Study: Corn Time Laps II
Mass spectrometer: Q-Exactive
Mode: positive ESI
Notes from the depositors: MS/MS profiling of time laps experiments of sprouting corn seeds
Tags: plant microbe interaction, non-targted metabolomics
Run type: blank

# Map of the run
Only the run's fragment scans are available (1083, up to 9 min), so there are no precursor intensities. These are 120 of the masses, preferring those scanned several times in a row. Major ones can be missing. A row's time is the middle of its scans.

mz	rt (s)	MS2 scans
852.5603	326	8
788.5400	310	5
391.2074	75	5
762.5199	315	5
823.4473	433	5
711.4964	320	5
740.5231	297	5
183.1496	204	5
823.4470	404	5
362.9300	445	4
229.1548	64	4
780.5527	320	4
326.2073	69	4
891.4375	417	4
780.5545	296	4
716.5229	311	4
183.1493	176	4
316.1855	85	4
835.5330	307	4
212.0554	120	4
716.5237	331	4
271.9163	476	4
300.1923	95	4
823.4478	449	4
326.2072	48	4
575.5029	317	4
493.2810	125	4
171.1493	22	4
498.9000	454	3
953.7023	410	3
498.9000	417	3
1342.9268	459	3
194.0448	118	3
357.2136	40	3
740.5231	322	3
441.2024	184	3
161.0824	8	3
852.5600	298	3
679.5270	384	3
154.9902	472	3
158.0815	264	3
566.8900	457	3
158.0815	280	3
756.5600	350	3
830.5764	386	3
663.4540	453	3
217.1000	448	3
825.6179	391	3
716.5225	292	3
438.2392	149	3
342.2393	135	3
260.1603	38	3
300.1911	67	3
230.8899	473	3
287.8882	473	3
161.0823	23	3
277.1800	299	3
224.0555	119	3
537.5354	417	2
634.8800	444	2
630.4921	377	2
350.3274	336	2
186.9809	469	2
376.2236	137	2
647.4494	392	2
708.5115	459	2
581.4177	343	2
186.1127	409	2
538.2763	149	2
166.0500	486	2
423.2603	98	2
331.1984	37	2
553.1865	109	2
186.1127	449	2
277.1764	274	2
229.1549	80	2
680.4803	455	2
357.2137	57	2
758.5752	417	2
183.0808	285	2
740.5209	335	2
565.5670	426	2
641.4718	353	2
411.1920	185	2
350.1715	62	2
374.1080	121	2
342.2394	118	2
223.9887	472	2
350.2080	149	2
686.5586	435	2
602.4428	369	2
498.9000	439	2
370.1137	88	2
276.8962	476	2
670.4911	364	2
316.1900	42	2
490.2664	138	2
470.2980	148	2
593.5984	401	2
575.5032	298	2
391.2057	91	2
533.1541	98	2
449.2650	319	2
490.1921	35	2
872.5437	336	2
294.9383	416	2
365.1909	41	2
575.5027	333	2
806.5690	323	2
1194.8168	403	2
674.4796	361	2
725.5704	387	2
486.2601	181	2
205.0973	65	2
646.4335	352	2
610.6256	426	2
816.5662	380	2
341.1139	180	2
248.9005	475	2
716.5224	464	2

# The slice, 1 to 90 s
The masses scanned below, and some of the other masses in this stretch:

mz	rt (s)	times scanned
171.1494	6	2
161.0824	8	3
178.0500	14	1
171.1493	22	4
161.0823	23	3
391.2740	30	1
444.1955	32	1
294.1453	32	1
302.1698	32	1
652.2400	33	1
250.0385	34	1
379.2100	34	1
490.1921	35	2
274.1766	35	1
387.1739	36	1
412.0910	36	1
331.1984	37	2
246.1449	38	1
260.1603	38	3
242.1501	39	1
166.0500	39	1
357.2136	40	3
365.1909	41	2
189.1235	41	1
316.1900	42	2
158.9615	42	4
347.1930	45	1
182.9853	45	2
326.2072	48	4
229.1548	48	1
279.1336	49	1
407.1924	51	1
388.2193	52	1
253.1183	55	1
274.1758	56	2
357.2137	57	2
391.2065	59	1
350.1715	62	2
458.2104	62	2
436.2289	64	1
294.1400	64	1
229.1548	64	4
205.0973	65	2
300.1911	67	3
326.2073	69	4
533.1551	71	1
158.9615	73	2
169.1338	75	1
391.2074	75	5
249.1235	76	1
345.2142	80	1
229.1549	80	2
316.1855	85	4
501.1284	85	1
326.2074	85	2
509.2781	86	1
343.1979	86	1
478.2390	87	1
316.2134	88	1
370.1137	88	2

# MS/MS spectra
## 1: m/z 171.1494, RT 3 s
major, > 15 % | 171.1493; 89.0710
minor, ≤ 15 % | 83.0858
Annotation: Ion C9H19N2O+, likely [M+H]+ of C9H18N2O; structure open. Estimated probability 0.93.
Candidates for C9H18N2O [M+H]+, with the chance of each:
  2-amino-N-cyclohexylpropanamide, CC(N)C(=O)NC1CCCCC1: 4%
  2-(methylamino)-N-(1-methylcyclopentyl)acetamide, CNCC(=O)NC1(C)CCCC1: 4%
  1-Cyclohexyl-3-ethylurea, CCNC(=O)NC1CCCCC1: 4%
  something else: 88%
Fragment ions:
  83.0858 C6H11+ (C3H8N2O lost)
  89.0710 C3H9N2O+ (C6H10 lost)
  171.1493 C9H19N2O+ (precursor)

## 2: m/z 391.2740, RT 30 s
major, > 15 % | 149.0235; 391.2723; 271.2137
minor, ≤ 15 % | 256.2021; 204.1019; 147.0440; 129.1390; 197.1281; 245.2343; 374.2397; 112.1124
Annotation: Tentative formulas, best first: C18H39N4O3S+ 0.57. If right, neutral C18H38N4O3S, [M+H]+. If C18H39N4O3S+: fragments: 271.2137 C13H27N4O2+, 256.2021 C13H26N3O2+, 245.2343 C12H29N4O+, 204.1019 C12H14NO2+, 197.1281 C10H17N2O2+, 149.0235 C8H5O3+, 147.0440 C9H7O2+, 129.1390 C7H17N2+.

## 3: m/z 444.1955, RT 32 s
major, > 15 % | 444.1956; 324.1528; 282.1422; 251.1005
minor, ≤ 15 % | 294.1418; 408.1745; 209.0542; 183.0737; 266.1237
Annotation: Tentative composition C17H31N3NaO9+. Estimated probability 0.70.
Fragment ions:
  183.0737 C6H12N2NaO3+
  209.0542 C7H10N2NaO4+
  251.1005 C10H16N2NaO4+ (C7H15NO5 lost)
  266.1237 C10H20NO7+ (C7H11N2NaO2 lost)
  282.1422 C11H21N3NaO4+ (C6H10O5 lost)
  294.1418 C12H21N3NaO4+ (C5H10O5 lost)
  324.1528 C13H23N3NaO5+ (C4H8O4 lost)
  444.1956 C17H31N3NaO9+ (precursor)

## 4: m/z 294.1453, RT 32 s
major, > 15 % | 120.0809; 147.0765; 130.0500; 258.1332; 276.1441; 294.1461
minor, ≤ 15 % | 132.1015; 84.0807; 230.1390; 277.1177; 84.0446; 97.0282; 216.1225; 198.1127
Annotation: Tentatively Phe-Gln, NC(=O)CCC(NC(=O)C(N)Cc1ccccc1)C(=O)O or a related isomer (C14H19N3O4, [M+H]+). Estimated probability 0.61. Likely class: Carboxylic acids and derivatives.
Fragment ions:
  84.0446 C4H6NO+
  84.0807 C5H10N+
  97.0282 C5H5O2+ (C9H15N3O2 lost)
  120.0809 C8H10N+ (C6H10N2O4 lost)
  130.0500 C5H8NO3+ (C9H12N2O lost)
  132.1015 C6H14NO2+ (C8H6N2O2 lost)
  147.0765 C5H11N2O3+ (C9H9NO lost)
  216.1225 C10H18NO4+ (C4H2N2 lost)
  277.1177 C14H17N2O4+ (NH3 lost)
  294.1461 C14H20N3O4+ (precursor)

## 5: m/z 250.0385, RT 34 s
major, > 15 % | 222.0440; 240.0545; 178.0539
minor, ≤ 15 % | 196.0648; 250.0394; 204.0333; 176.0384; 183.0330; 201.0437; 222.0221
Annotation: Likely calcium adduct ion: CaC10H12NO4+. Estimated probability 0.94.

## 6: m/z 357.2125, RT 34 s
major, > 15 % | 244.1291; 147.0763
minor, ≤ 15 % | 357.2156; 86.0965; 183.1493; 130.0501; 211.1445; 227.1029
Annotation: Tentatively Ile-Pro-Gln, CCC(C)C(N)C(=O)N1CCCC1C(=O)NC(CCC(N)=O)C(=O)O or a related isomer (C16H28N4O5, [M+H]+). Estimated probability 0.53.
Candidates for C16H28N4O5 [M+H]+, with the chance of each:
  Ile-Pro-Gln, CCC(C)C(N)C(=O)N1CCCC1C(=O)NC(CCC(N)=O)C(=O)O: 38%
  Leu-Pro-Gln, CC(C)CC(N)C(=O)N1CCCC1C(=O)NC(CCC(N)=O)C(=O)O: 20%
  something else: 42%
Fragment ions:
  86.0965 C5H12N+
  130.0501 C5H8NO3+
  147.0763 C5H11N2O3+
  183.1493 C10H19N2O+ (C6H10N2O4 lost)
  211.1445 C11H19N2O2+ (C5H10N2O3 lost)
  227.1029 C10H15N2O4+ (C6H14N2O lost)
  244.1291 C10H18N3O4+ (C6H11NO lost)
  357.2156 C16H29N4O5+ (precursor)

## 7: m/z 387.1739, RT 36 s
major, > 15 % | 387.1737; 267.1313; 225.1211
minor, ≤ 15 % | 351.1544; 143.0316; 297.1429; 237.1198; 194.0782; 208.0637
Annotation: Ion C15H28N2NaO8+, likely [M+Na]+ of C15H28N2O8; structure open. Estimated probability 0.80.
Fragment ions:
  143.0316 C4H8NaO4+
  225.1211 C9H18N2NaO3+ (C6H10O5 lost)
  237.1198 C10H18N2NaO3+ (C5H10O5 lost)
  267.1313 C11H20N2NaO4+ (C4H8O4 lost)
  297.1429 C12H22N2NaO5+ (C3H6O3 lost)
  387.1737 C15H28N2NaO8+ (precursor)

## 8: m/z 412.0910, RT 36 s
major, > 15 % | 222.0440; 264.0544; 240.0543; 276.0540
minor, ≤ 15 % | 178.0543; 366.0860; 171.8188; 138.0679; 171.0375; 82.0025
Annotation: Tentative formulas, best first: C21H15N3NaO5+ 0.62; C17H19ClN3O7+ 0.38. If right, neutral C21H15N3O5, [M+Na]+.

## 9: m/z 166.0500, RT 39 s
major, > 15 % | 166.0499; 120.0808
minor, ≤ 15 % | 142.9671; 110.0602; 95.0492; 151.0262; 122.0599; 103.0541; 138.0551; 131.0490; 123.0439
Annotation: Ion formula C8H8NO3+; adduct and structure open.

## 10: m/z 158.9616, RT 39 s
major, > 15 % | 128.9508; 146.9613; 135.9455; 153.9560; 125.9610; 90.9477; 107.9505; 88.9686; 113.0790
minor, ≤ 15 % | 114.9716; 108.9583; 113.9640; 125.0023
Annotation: Likely salt cluster ion. Estimated probability 0.80.

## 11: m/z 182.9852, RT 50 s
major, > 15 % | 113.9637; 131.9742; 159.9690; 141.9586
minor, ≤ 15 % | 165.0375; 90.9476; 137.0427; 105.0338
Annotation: Likely inorganic or metal-containing ion. Estimated probability 0.80.

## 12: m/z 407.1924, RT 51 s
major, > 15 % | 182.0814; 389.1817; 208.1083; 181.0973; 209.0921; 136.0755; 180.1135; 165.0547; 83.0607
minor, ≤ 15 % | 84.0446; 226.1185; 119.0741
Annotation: Tentatively Gln-Pro-Tyr, NC(=O)CCC(N)C(=O)N1CCCC1C(=O)NC(Cc1ccc(O)cc1)C(=O)O or a related isomer (C19H26N4O6, [M+H]+). Estimated probability 0.68.
Fragment ions:
  83.0607 C4H7N2+
  84.0446 C4H6NO+
  136.0755 C8H10NO+
  165.0547 C9H9O3+
  180.1135 C9H14N3O+
  181.0973 C9H13N2O2+
  182.0814 C9H12NO3+
  208.1083 C10H14N3O2+ (C9H13NO4 lost)
  209.0921 C10H13N2O3+ (C9H14N2O3 lost)
  226.1185 C10H16N3O3+ (C9H11NO3 lost)
  389.1817 C19H25N4O5+ (H2O lost)

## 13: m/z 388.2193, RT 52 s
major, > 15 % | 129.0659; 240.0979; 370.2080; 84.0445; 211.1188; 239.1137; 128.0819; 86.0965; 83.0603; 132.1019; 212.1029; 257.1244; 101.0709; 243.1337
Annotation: Ion C16H30N5O6+, likely [M+H]+ of C16H29N5O6; structure open. Estimated probability 1.00.
Candidates for C16H29N5O6 [M+H]+, with the chance of each:
  Gln-Gln-Leu, CC(C)CC(NC(=O)C(CCC(N)=O)NC(=O)C(N)CCC(N)=O)C(=O)O: 28%
  Gln-Gln-Ile, CCC(C)C(NC(=O)C(CCC(N)=O)NC(=O)C(N)CCC(N)=O)C(=O)O: 15%
  something else: 57%
Fragment ions:
  83.0603 C4H7N2+
  84.0445 C4H6NO+
  86.0965 C5H12N+
  101.0709 C4H9N2O+
  128.0819 C5H10N3O+
  129.0659 C5H9N2O2+
  132.1019 C6H14NO2+
  211.1188 C9H15N4O2+ (C7H15NO4 lost)
  212.1029 C9H14N3O3+ (C7H16N2O3 lost)
  239.1137 C10H15N4O3+ (C6H15NO3 lost)
  240.0979 C10H14N3O4+ (C6H16N2O2 lost)
  243.1337 C11H19N2O4+ (C5H11N3O2 lost)
  257.1244 C10H17N4O4+ (C6H13NO2 lost)
  370.2080 C16H28N5O5+ (H2O lost)

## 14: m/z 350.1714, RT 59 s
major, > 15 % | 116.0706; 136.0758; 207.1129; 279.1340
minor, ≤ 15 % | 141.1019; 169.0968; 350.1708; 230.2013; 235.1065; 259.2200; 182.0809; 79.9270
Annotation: [M+H]+ of C17H23N3O5; probably Ala-Tyr-Pro, CC(N)C(=O)NC(Cc1ccc(O)cc1)C(=O)N1CCCC1C(=O)O or a near isomer. Estimated probability 0.71.
Fragment ions:
  116.0706 C5H10NO2+
  136.0758 C8H10NO+
  141.1019 C7H13N2O+
  169.0968 C8H13N2O2+ (C9H11NO3 lost)
  182.0809 C9H12NO3+ (C8H12N2O2 lost)
  207.1129 C11H15N2O2+ (C6H9NO3 lost)
  235.1065 C12H15N2O3+ (C5H9NO2 lost)
  279.1340 C14H19N2O4+ (C3H5NO lost)
  350.1708 C17H24N3O5+ (precursor)

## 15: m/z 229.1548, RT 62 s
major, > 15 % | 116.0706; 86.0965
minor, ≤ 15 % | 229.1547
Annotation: Ion C11H21N2O3+, likely [M+H]+ of C11H20N2O3; structure open. Estimated probability 0.99.
Candidates for C11H20N2O3 [M+H]+, with the chance of each:
  H-Ile-Pro-OH, CCC(C)C(N)C(=O)N1CCCC1C(=O)O: 29%
  Leucylproline, CC(C)CC(N)C(=O)N1CCCC1C(=O)O: 17%
  something else: 54%
Fragment ions:
  86.0965 C5H12N+ (C6H9NO3 lost)
  116.0706 C5H10NO2+ (C6H11NO lost)
  229.1547 C11H21N2O3+ (precursor)

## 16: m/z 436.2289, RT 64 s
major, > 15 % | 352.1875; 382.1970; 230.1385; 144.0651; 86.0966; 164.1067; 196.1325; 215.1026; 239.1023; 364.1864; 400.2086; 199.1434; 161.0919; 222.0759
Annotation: Ion C18H34N3O9+, likely [M+H]+ of C18H33N3O9; structure open. Estimated probability 0.76.
Fragment ions:
  86.0966 C5H12N+
  144.0651 C6H10NO3+
  161.0919 C6H13N2O3+
  164.1067 C10H14NO+
  196.1325 C11H18NO2+
  199.1434 C10H19N2O2+
  215.1026 C9H15N2O4+
  222.0759 C11H12NO4+
  230.1385 C11H20NO4+
  239.1023 C11H15N2O4+
  352.1875 C17H26N3O5+
  364.1864 C18H26N3O5+
  382.1970 C18H28N3O6+ (3 H2O lost)
  400.2086 C18H30N3O7+ (2 H2O lost)

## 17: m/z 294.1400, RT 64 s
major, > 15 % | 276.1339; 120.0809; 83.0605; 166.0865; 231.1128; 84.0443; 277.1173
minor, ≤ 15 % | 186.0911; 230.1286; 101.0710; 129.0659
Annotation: Low-mass fragments fit 101.0710 C4H9N2O+, 84.0443 C4H6NO+, 83.0605 C4H7N2+. Often a marker: 84.0443 (glutamate or glutamine fragment); isomers are possible.

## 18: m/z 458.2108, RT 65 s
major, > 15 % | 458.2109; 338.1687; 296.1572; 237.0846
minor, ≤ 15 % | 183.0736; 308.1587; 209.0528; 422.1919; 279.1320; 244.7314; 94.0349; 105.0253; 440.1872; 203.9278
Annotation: Comes out with scan 16, and together they fit one molecule, C18H33N3O9, as [M+H]+ there and [M+Na]+ here. So this ion is probably C18H33N3NaO9+.
Fragment ions:
  183.0736 C6H12N2NaO3+
  209.0528 C7H10N2NaO4+
  237.0846 C9H14N2NaO4+
  279.1320 C12H20N2NaO4+ (C6H13NO5 lost)
  296.1572 C12H23N3NaO4+ (C6H10O5 lost)
  308.1587 C13H23N3NaO4+ (C5H10O5 lost)
  338.1687 C14H25N3NaO5+ (C4H8O4 lost)
  458.2109 C18H33N3NaO9+ (precursor)

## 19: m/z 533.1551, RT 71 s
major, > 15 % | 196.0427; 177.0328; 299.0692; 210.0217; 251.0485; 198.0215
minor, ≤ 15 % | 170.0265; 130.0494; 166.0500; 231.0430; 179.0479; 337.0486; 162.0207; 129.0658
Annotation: Ion C20H29N4O11S+, likely [M+H]+ of C20H28N4O11S; structure open. Estimated probability 0.79.
Fragment ions:
  129.0658 C5H9N2O2+
  130.0494 C5H8NO3+
  166.0500 C8H8NO3+
  170.0265 C7H8NO2S+
  179.0479 C5H11N2O3S+
  196.0427 C9H10NO2S+
  198.0215 C8H8NO3S+
  210.0217 C9H8NO3S+
  299.0692 C12H15N2O5S+
  337.0486 C14H13N2O6S+ (C6H16N2O5 lost)

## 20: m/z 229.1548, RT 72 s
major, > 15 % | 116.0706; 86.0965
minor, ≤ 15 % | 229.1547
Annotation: Ion C11H21N2O3+, likely [M+H]+ of C11H20N2O3; structure open. Estimated probability 0.99.
Candidates for C11H20N2O3 [M+H]+, with the chance of each:
  H-Ile-Pro-OH, CCC(C)C(N)C(=O)N1CCCC1C(=O)O: 29%
  Leucylproline, CC(C)CC(N)C(=O)N1CCCC1C(=O)O: 17%
  something else: 54%
Fragment ions:
  86.0965 C5H12N+ (C6H9NO3 lost)
  116.0706 C5H10NO2+ (C6H11NO lost)
  229.1547 C11H21N2O3+ (precursor)

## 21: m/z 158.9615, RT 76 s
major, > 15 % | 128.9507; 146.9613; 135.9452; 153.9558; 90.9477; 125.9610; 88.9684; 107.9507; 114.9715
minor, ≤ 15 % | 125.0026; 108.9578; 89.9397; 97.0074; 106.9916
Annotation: Likely salt cluster ion. Estimated probability 0.80.

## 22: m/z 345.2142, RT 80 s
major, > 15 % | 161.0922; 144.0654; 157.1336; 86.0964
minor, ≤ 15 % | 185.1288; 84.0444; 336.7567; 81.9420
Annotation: Ion C15H29N4O5+, likely [M+H]+ of C15H28N4O5; structure open. Estimated probability 0.82.
Fragment ions:
  84.0444 C4H6NO+
  86.0964 C5H12N+
  144.0654 C6H10NO3+
  157.1336 C8H17N2O+ (C7H12N2O4 lost)
  161.0922 C6H13N2O3+ (C9H16N2O2 lost)
  185.1288 C9H17N2O2+ (C6H12N2O3 lost)

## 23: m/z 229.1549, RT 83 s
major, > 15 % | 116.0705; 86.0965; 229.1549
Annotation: Tentatively H-Ile-Pro-OH, CCC(C)C(N)C(=O)N1CCCC1C(=O)O or a related isomer (C11H20N2O3, [M+H]+). Estimated probability 0.54. Likely class: Carboxylic acids and derivatives.
Candidates for C11H20N2O3 [M+H]+, with the chance of each:
  H-Ile-Pro-OH, CCC(C)C(N)C(=O)N1CCCC1C(=O)O: 47%
  Leucylproline, CC(C)CC(N)C(=O)N1CCCC1C(=O)O: 15%
  something else: 38%
Fragment ions:
  86.0965 C5H12N+ (C6H9NO3 lost)
  116.0705 C5H10NO2+ (C6H11NO lost)
  229.1549 C11H21N2O3+ (precursor)

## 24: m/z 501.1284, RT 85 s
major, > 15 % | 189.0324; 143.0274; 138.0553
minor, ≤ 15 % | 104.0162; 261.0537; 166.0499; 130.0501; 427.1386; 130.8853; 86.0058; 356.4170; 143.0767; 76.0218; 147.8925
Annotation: Tentative composition C19H25N4O10S+. Estimated probability 0.64.
Fragment ions:
  76.0218 C2H6NS+
  86.0058 C3H4NS+
  104.0162 C3H6NOS+
  130.0501 C5H8NO3+
  138.0553 C7H8NO2+
  143.0274 C5H7N2OS+
  166.0499 C8H8NO3+
  189.0324 C6H9N2O3S+

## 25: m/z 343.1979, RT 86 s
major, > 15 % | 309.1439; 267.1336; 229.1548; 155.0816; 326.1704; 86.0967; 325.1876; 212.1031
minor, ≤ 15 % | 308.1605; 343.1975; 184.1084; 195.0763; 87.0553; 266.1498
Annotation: Tentative composition C15H27N4O5+. Estimated probability 0.77.
Fragment ions:
  86.0967 C5H12N+
  87.0553 C3H7N2O+
  155.0816 C7H11N2O2+ (C8H16N2O3 lost)
  184.1084 C8H14N3O2+ (C7H13NO3 lost)
  195.0763 C9H11N2O3+ (C6H16N2O2 lost)
  212.1031 C9H14N3O3+ (C6H13NO2 lost)
  229.1548 C11H21N2O3+ (C4H6N2O2 lost)
  266.1498 C13H20N3O3+ (C2H7NO2 lost)
  267.1336 C13H19N2O4+ (C2H8N2O lost)
  308.1605 C15H22N3O4+ (H2O + NH3 lost)
  325.1876 C15H25N4O4+ (H2O lost)
  326.1704 C15H24N3O5+ (NH3 lost)
  343.1975 C15H27N4O5+ (precursor)

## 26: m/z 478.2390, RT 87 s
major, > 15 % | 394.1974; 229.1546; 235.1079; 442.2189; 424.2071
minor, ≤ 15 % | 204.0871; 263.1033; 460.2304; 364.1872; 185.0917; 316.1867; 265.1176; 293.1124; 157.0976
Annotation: Tentative composition C20H36N3O10+. Estimated probability 0.64.
Candidates for C20H35N3O10 [M+H]+, with the chance of each:
  CC(C)CC(NC(=O)C1CCCN1C(=O)C(CO)NCC(=O)C(O)C(O)C(O)CO)C(=O)O (in silico): 6%
  CCC(C)C(NC(=O)C1CCCN1C(=O)C(CO)NCC(=O)C(O)C(O)C(O)CO)C(=O)O (in silico): 4%
  something else: 90%
Fragment ions:
  157.0976 C7H13N2O2+
  185.0917 C8H13N2O3+
  204.0871 C8H14NO5+
  229.1546 C11H21N2O3+
  235.1079 C12H15N2O3+
  316.1867 C14H26N3O5+ (C6H10O5 lost)
  364.1872 C18H26N3O5+
  394.1974 C19H28N3O6+
  424.2071 C20H30N3O7+ (3 H2O lost)
  442.2189 C20H32N3O8+ (2 H2O lost)
  460.2304 C20H34N3O9+ (H2O lost)

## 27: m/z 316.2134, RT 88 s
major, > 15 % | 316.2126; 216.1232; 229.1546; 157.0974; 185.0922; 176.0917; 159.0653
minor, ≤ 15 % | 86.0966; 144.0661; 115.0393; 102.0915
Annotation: Tentative composition C16H30NO5+. A better scan would help confirm this. Estimated probability 0.60.
Candidates for C16H29NO5 [M+H]+, with the chance of each:
  COC(=O)CCC(=O)OCCN1C(C)(C)CC(O)CC1(C)C: 18%
  C=C(CC(=O)OC)OOCCN1C(C)(C)CC(O)CC1(C)C: 10%
  something else: 72%
Fragment ions:
  86.0966 C5H12N+
  115.0393 C5H7O3+
  144.0661 C6H10NO3+ (C10H20O2 lost)
  159.0653 C7H11O4+ (C9H19NO lost)
  176.0917 C7H14NO4+ (C9H16O lost)
  216.1232 C10H18NO4+ (C6H12O lost)
  316.2126 C16H30NO5+ (precursor)

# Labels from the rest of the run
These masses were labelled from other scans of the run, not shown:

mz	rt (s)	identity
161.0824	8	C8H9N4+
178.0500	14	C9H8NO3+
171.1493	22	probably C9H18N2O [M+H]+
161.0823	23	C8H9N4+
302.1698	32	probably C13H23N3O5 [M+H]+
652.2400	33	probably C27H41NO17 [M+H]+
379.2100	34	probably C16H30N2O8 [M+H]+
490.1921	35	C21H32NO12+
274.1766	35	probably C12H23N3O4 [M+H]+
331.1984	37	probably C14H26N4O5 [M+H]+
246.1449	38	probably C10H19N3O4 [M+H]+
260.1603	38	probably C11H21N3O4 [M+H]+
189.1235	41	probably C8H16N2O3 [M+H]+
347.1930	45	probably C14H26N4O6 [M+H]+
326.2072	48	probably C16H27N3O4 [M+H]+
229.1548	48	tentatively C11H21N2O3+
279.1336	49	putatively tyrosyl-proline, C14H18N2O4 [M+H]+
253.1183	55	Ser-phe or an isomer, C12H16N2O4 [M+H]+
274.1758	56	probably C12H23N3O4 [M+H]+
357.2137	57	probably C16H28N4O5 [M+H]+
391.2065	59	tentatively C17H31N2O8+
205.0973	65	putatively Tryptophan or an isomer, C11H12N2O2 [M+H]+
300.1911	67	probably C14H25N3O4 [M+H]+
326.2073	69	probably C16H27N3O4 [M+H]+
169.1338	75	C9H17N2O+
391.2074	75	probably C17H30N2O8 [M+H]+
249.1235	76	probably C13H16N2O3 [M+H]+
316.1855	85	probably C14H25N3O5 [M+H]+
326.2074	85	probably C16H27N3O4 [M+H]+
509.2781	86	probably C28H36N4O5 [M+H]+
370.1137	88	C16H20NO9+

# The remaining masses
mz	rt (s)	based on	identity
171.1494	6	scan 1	probably C9H18N2O [M+H]+
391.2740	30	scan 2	unknown
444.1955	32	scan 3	tentatively C17H31N3NaO9+
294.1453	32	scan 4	tentatively Phe-Gln or an isomer, C14H19N3O4 [M+H]+
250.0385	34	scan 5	probably a calcium adduct ion
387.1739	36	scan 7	probably C15H28N2O8 [M+Na]+
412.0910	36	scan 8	unknown
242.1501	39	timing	probably [M+H-H2O]+ of the molecule that gives 260.1603 (C11H21N3O4)
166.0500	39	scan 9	probably C8H8NO3+
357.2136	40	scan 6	tentatively Ile-Pro-Gln or an isomer, C16H28N4O5 [M+H]+
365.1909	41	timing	probably [M+H]+ of the molecule that gives 387.1739 (C15H28N2O8)
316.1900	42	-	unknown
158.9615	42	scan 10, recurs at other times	probably a salt cluster ion (perhaps background, or a peak's tail)
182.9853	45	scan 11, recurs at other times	probably an inorganic or metal-containing ion (perhaps background, or a peak's tail)
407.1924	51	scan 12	tentatively Gln-Pro-Tyr or an isomer, C19H26N4O6 [M+H]+
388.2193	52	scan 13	probably C16H29N5O6 [M+H]+
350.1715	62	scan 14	likely Ala-Tyr-Pro or an isomer, C17H23N3O5 [M+H]+
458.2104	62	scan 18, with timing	probably [M+Na]+ of the molecule that gives 436.2289 (C18H33N3O9)
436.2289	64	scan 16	probably C18H33N3O9 [M+H]+
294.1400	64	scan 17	unknown
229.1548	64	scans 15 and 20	probably C11H20N2O3 [M+H]+
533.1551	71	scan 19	probably C20H28N4O11S [M+H]+
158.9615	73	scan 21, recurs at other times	probably a salt cluster ion (perhaps background, or a peak's tail)
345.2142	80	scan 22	probably C15H28N4O5 [M+H]+
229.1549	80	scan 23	tentatively H-Ile-Pro-OH or an isomer, C11H20N2O3 [M+H]+
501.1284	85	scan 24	tentatively C19H25N4O10S+
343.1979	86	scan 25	tentatively C15H27N4O5+
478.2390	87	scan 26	tentatively C20H36N3O10+
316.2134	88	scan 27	tentatively C16H30NO5+

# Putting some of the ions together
- At 36 s, 2 masses probably come from one molecule, C15H28N2O8: 387.1739 [M+Na]+ and 365.1909 [M+H]+.
- At 38 s, 2 masses probably come from one molecule, C11H21N3O4: 260.1603 [M+H]+ and 242.1501 [M+H-H2O]+.
- At 64 s, 2 masses probably come from one molecule, C18H33N3O9: 436.2289 [M+H]+ and 458.2104 [M+Na]+.